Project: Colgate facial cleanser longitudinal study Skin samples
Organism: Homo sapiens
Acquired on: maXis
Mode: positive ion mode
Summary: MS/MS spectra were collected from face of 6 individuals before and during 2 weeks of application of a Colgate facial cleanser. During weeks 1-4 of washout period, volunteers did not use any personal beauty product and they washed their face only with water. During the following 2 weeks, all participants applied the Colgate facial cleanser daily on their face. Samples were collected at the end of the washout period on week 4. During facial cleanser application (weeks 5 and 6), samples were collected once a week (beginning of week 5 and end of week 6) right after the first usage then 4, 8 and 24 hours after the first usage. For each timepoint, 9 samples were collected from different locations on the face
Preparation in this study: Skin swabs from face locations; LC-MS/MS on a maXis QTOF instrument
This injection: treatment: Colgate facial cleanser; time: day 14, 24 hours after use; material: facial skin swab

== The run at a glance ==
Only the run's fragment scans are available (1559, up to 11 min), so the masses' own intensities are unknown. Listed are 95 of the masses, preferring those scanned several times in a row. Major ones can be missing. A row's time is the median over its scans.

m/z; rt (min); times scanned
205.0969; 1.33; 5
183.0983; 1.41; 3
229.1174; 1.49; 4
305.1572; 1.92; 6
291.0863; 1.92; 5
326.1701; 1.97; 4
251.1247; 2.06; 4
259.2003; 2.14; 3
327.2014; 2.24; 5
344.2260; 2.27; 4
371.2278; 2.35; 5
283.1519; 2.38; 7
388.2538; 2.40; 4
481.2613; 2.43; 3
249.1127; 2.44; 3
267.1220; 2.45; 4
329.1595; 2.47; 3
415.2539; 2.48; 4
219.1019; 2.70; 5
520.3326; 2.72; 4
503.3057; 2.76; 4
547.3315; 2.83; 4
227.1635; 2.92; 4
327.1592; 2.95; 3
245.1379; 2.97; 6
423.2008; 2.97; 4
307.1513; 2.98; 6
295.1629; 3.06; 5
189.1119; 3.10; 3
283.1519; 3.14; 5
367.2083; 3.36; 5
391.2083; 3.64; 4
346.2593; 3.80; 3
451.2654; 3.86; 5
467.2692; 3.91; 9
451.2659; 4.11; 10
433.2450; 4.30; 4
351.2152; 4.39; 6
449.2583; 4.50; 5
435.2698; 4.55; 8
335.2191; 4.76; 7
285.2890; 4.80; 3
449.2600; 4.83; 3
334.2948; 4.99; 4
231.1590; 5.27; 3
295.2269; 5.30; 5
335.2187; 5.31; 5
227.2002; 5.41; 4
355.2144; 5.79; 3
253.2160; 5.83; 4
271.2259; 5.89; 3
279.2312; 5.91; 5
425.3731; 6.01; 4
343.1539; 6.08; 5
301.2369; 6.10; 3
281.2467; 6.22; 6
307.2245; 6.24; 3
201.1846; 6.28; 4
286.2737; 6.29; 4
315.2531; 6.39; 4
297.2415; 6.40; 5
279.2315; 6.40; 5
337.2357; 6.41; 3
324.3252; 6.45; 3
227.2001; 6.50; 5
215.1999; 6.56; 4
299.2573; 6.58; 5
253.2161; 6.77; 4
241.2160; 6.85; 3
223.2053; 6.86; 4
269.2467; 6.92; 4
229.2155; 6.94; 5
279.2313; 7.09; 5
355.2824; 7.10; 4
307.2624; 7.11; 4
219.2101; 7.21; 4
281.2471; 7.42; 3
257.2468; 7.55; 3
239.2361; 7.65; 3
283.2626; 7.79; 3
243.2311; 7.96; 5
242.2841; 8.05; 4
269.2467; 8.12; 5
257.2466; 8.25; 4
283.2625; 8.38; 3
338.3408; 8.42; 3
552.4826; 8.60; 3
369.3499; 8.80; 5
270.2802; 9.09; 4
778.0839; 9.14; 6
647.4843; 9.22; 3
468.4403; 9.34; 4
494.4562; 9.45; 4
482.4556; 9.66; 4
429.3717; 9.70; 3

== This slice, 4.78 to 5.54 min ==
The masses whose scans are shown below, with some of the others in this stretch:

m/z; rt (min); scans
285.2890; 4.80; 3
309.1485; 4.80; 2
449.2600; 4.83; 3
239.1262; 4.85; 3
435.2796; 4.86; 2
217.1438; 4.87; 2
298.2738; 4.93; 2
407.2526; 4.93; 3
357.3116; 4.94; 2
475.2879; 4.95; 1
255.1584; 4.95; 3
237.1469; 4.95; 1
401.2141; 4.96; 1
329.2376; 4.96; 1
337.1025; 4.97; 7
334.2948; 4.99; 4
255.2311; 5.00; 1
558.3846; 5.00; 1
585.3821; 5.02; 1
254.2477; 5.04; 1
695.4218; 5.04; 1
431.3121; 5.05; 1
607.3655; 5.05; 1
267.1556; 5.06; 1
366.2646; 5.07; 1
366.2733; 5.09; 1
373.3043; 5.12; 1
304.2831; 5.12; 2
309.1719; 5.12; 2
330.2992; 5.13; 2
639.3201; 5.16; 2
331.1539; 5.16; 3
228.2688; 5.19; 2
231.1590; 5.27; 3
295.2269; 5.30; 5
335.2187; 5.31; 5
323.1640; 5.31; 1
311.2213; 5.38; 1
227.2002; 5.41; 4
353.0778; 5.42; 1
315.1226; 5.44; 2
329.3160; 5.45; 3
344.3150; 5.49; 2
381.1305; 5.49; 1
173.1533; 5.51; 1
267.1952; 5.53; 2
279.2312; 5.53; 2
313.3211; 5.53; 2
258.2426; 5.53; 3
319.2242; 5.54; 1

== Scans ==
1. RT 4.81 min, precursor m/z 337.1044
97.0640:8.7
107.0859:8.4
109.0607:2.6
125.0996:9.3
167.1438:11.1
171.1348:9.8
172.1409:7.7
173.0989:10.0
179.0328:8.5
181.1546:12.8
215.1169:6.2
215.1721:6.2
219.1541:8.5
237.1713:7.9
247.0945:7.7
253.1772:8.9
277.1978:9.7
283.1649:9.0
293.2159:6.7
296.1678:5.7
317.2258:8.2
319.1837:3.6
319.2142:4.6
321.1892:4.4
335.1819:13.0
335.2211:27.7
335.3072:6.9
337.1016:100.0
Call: Ion formula probably C18H18NaO5+. This ion alone may not settle the call.

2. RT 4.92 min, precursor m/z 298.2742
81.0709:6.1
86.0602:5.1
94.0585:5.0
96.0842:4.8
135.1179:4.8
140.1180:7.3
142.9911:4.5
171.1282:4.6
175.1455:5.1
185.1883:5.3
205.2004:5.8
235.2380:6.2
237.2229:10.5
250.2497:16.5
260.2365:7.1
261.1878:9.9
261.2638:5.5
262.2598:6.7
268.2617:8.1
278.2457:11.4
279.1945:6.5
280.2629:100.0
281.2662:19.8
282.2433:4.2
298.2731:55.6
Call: Likely formula C18H35NO2 ([M+H]+, ion C18H36NO2+). Estimated probability 0.77.
Peak formulas, by exact mass:
  298.2731 precursor
  282.2433 C17H32NO2+ (loss of CH4)
  280.2629 C18H34NO+ (loss of H2O)
  268.2617 C17H34NO+ (loss of CH2O)
  185.1883 C12H25O+
  86.0602 C4H8NO+
  81.0709 C6H9+

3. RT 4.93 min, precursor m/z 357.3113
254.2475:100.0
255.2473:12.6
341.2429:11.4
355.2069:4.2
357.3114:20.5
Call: Likely formula C20H40N2O3 ([M+H]+, ion C20H41N2O3+). This scan alone may not settle the call. Estimated probability 0.71.
Peak formulas, by exact mass:
  357.3114 precursor
  254.2475 C16H32NO+
Ranked candidates for C20H40N2O3 [M+H]+:
  carboxymethyl-dimethyl-[3-(tridecanoylamino)propyl]azanium, CCCCCCCCCCCCC(=O)NCCC[N+](C)(C)CC(=O)[O-] (14%)
  CCCCCCCCCCCCCC(=O)NCC[N+](C)(C)CC(=O)[O-] (in silico) (4%)
  something else (82%)

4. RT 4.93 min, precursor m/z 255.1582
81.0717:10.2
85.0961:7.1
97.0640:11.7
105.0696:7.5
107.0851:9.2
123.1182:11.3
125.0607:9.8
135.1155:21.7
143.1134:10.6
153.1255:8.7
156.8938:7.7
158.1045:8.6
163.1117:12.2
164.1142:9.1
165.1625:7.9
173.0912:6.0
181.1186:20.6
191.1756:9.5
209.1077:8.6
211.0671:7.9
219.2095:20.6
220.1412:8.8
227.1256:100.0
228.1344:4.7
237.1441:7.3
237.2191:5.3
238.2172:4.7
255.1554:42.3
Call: Ion formula probably C14H23O4+. Estimated probability 0.62.
Peak formulas, by exact mass:
  255.1554 precursor
  227.1256 C12H19O4+ (loss of C2H4)
  165.1625 C12H21+ (loss of C2H2O4)
  163.1117 C11H15O+ (loss of C3H8O3)
  135.1155 C10H15+
  107.0851 C8H11+
  105.0696 C8H9+
  97.0640 C6H9O+
Ranked candidates for C14H22O4 [M+H]+:
  CCOC(=O)CC1(C)CCC2C1C(=O)OC2(C)C (10%)
  ethyl 2-(5-tert-butyl-2-oxocyclohexyl)-2-oxoacetate, CCOC(=O)C(=O)C1CC(C(C)(C)C)CCC1=O (6%)
  CCCC12CCC(O1)C(C)(C(=O)OCC)C(=O)C2 (5%)
  something else (79%)

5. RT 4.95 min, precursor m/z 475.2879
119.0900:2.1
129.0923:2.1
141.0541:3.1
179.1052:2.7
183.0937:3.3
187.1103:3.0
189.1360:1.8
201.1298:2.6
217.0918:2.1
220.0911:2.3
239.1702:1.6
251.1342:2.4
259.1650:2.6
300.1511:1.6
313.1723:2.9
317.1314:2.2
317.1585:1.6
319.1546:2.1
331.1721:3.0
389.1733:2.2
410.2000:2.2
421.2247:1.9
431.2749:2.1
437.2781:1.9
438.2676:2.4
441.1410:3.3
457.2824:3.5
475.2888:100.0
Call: Ion formula C22H44NaO9+; adduct and structure open. This ion alone may not settle the call.

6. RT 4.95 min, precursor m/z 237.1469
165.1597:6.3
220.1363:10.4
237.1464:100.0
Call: Ion formula probably C14H21O3+. This scan alone may not settle the call.

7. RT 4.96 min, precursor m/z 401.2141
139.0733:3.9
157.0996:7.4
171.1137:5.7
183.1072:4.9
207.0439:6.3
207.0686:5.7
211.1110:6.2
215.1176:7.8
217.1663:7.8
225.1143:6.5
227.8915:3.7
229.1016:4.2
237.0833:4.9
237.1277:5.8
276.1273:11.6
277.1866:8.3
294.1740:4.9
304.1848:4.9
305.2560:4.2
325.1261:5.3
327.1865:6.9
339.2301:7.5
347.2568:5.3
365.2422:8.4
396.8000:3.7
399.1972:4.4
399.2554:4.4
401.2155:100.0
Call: Ion formula probably C18H34NaO8+. This scan alone may not settle the call.

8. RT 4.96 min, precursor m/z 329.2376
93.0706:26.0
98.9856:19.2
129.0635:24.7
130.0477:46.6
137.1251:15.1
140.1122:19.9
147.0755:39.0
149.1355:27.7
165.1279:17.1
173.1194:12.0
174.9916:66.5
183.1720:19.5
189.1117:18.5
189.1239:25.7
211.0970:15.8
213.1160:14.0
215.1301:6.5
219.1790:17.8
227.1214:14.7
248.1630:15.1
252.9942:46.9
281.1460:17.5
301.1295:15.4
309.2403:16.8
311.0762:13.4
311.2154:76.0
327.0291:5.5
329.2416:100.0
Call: Fragments with one fitting formula: 165.1279 C11H17O+, 93.0706 C7H9+.

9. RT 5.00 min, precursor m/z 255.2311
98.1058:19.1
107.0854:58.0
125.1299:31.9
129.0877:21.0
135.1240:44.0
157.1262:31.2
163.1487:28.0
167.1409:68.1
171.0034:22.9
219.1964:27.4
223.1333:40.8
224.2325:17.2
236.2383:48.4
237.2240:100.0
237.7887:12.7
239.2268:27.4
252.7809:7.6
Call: Ion formula probably C16H31O2+.

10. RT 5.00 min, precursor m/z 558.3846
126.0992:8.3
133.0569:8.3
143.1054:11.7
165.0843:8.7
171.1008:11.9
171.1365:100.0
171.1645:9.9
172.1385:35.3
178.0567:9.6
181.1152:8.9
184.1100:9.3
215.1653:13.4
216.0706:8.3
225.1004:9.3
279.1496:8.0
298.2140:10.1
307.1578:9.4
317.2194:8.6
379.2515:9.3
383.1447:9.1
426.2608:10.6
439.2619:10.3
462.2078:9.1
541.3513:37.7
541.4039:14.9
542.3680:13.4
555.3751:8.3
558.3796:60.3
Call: Tentatively CCCCCCCC(=O)OCCOCCOCCOCCOCCOCCOCCOCCOCCO (C26H52O11, [M+NH4]+). This scan alone may not settle the call. Estimated probability 0.70.
Peak formulas, by exact mass:
  558.3796 precursor
  298.2140 C20H28NO+
  216.0706 C5H14NO8+
  184.1100 C13H14N+
  171.1365 C10H19O2+
  171.1008 C9H15O3+
  143.1054 C8H15O2+
Ranked candidates for C26H52O11 [M+NH4]+:
  CCCCCCCC(=O)OCCOCCOCCOCCOCCOCCOCCOCCOCCO (70%)
  CCCCC(CC)C(=O)OCCOCCOCCOCCOCCOCCOCCOCCOCCO (5%)
  something else (25%)

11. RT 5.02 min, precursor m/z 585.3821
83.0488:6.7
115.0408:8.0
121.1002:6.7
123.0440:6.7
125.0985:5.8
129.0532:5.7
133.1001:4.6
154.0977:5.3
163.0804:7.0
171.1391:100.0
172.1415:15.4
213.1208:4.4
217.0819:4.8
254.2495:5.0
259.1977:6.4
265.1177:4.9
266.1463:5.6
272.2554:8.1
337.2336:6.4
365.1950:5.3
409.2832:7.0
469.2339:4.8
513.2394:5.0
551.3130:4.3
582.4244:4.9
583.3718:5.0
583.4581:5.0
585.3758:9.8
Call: Ion formula probably C28H57O12+. This scan alone may not settle the call.

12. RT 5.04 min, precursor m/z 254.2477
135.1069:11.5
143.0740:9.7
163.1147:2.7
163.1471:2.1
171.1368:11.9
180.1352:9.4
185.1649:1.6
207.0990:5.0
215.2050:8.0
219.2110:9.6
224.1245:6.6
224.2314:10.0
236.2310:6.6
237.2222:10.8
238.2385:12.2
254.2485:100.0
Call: Ion formula probably C16H32NO+.

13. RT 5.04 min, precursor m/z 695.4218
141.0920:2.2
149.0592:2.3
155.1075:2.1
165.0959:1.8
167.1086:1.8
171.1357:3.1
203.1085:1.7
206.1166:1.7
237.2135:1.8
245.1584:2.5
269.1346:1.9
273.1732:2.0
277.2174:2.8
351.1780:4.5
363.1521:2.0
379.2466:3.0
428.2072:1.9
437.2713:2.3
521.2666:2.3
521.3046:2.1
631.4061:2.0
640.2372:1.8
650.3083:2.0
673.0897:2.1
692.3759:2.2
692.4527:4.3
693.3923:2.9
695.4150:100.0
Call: Ion formula probably C32H64NaO14+. This ion alone may not settle the call.

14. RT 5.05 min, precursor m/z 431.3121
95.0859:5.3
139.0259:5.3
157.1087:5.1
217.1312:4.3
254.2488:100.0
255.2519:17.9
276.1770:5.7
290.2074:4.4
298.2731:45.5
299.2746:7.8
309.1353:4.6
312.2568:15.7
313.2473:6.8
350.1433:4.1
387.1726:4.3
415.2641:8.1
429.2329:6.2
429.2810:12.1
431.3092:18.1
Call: [M+H]+ of C22H42N2O6; a weak lead is CCCCCCCCCCCCCC(=O)N(CCO)CCN(CC(=O)O)CC(=O)O or something close to it. Estimated probability 0.58. Class: Carboxylic acids and derivatives. This scan alone may not settle the call.
Peak formulas, by exact mass:
  431.3092 precursor
  313.2473 C17H33N2O3+
  298.2731 C18H36NO2+
  254.2488 C16H32NO+
  217.1312 C13H17N2O+
  95.0859 C7H11+

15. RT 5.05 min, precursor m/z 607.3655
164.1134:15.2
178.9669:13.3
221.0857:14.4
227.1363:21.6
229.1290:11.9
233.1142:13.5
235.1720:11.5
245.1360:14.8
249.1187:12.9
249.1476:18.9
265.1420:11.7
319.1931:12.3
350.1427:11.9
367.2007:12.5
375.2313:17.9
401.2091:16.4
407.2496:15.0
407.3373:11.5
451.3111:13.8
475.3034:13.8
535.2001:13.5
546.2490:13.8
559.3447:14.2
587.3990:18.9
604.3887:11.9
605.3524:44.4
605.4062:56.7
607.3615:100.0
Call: Ion formula probably C28H56NaO12+. This ion alone may not settle the call.

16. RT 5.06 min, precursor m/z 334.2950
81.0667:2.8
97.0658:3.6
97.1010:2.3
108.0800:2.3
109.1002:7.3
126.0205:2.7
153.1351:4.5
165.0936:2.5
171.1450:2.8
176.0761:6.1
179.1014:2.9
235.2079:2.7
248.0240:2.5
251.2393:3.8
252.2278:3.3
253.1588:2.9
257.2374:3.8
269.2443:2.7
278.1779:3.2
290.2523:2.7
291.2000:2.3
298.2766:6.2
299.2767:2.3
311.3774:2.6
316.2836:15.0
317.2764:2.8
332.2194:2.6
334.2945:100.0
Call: Ion formula probably C18H40NO4+.

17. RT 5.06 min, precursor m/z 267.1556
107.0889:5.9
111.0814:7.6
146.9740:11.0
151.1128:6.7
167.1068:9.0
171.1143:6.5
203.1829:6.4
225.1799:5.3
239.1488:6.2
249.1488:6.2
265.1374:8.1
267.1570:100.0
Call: Ion formula probably C13H24NaO4+. This scan alone may not settle the call.

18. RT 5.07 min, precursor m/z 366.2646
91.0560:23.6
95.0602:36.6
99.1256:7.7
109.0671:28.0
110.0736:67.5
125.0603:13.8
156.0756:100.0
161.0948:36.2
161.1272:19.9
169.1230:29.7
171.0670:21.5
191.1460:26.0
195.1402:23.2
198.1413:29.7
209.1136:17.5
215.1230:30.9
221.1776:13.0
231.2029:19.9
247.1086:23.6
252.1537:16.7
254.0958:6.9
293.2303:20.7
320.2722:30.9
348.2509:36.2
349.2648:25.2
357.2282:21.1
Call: Fragments with one fitting formula: 169.1230 C10H17O2+, 125.0603 C7H9O2+, 95.0602 C5H7N2+.

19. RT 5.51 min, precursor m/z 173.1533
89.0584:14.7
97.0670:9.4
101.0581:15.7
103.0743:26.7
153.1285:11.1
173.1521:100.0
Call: Likely formula C10H20O2 ([M+H]+, ion C10H21O2+). Estimated probability 0.98. Class: Fatty Acyls.
Peak formulas, by exact mass:
  173.1521 precursor
  103.0743 C5H11O2+ (loss of C5H10)
  101.0581 C5H9O2+ (loss of C5H12)
Ranked candidates for C10H20O2 [M+H]+:
  Methyl nonanoate, CCCCCCCCC(=O)OC (24%)
  Capric acid, CCCCCCCCCC(=O)O (21%)
  something else (55%)

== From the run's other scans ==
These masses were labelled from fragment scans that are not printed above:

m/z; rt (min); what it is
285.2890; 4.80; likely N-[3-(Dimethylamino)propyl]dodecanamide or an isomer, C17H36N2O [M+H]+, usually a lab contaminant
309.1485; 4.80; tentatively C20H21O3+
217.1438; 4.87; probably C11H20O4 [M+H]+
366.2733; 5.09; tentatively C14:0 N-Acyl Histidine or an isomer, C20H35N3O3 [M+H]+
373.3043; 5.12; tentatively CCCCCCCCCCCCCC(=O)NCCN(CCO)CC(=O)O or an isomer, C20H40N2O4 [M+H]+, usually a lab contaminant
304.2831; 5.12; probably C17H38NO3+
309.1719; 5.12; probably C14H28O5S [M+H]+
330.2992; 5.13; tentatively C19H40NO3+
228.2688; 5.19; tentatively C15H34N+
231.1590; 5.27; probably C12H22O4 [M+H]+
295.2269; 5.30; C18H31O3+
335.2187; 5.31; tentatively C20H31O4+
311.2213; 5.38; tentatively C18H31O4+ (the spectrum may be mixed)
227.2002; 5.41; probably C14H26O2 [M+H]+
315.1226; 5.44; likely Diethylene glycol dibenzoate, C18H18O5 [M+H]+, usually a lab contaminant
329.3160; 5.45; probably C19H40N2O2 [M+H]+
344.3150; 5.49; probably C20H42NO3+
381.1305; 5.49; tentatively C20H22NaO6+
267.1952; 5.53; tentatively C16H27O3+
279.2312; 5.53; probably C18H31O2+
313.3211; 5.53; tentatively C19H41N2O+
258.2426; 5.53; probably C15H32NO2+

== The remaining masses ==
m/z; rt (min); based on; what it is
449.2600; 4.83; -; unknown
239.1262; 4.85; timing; probably [M+Na]+ of the molecule that gives 217.1438 (C11H20O4)
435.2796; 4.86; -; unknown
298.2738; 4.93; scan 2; probably C18H35NO2 [M+H]+
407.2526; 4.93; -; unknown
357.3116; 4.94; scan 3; probably C20H40N2O3 [M+H]+
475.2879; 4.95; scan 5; probably C22H44NaO9+
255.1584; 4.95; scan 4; tentatively C14H23O4+
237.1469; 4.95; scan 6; tentatively C14H21O3+
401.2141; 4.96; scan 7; tentatively C18H34NaO8+
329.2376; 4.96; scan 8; unknown
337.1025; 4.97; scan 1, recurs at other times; tentatively C18H18NaO5+ (perhaps background, or a peak's tail)
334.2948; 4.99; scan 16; tentatively C18H40NO4+
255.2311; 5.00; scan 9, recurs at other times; tentatively C16H31O2+ (perhaps background, or a peak's tail)
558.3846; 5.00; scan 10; tentatively CCCCCCCC(=O)OCCOCCOCCOCCOCCOCCOCCOCCOCCO, C26H52O11 [M+NH4]+, usually a lab contaminant
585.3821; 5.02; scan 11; tentatively C28H57O12+
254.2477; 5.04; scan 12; tentatively C16H32NO+
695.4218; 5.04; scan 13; tentatively C32H64NaO14+
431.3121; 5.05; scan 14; tentatively CCCCCCCCCCCCCC(=O)N(CCO)CCN(CC(=O)O)CC(=O)O or an isomer, C22H42N2O6 [M+H]+, usually a lab contaminant
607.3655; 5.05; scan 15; tentatively C28H56NaO12+
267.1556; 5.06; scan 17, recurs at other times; tentatively C13H24NaO4+ (perhaps background, or a peak's tail)
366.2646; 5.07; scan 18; unknown
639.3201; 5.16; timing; probably [2M+Na]+ of the molecule that gives 309.1719 (C14H28O5S)
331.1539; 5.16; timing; probably [M+Na]+ of the molecule that gives 309.1719 (C14H28O5S)
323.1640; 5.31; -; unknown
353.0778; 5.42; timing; probably [M+K]+ of the molecule that gives 315.1226 (likely Diethylene glycol dibenzoate), usually a lab contaminant
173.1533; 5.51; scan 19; probably C10H20O2 [M+H]+
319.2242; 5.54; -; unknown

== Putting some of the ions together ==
- At 4.87 min, 2 masses probably come from one molecule, C11H20O4: 217.1438 [M+H]+ and 239.1262 [M+Na]+.
- At 5.12 min, 3 masses probably come from one molecule, C14H28O5S: 309.1719 [M+H]+, 331.1539 [M+Na]+ and 639.3201 [2M+Na]+.
- At 5.44 min, 2 masses probably come from one molecule, likely Diethylene glycol dibenzoate (C18H18O5), usually a lab contaminant: 315.1226 [M+H]+ and 353.0778 [M+K]+.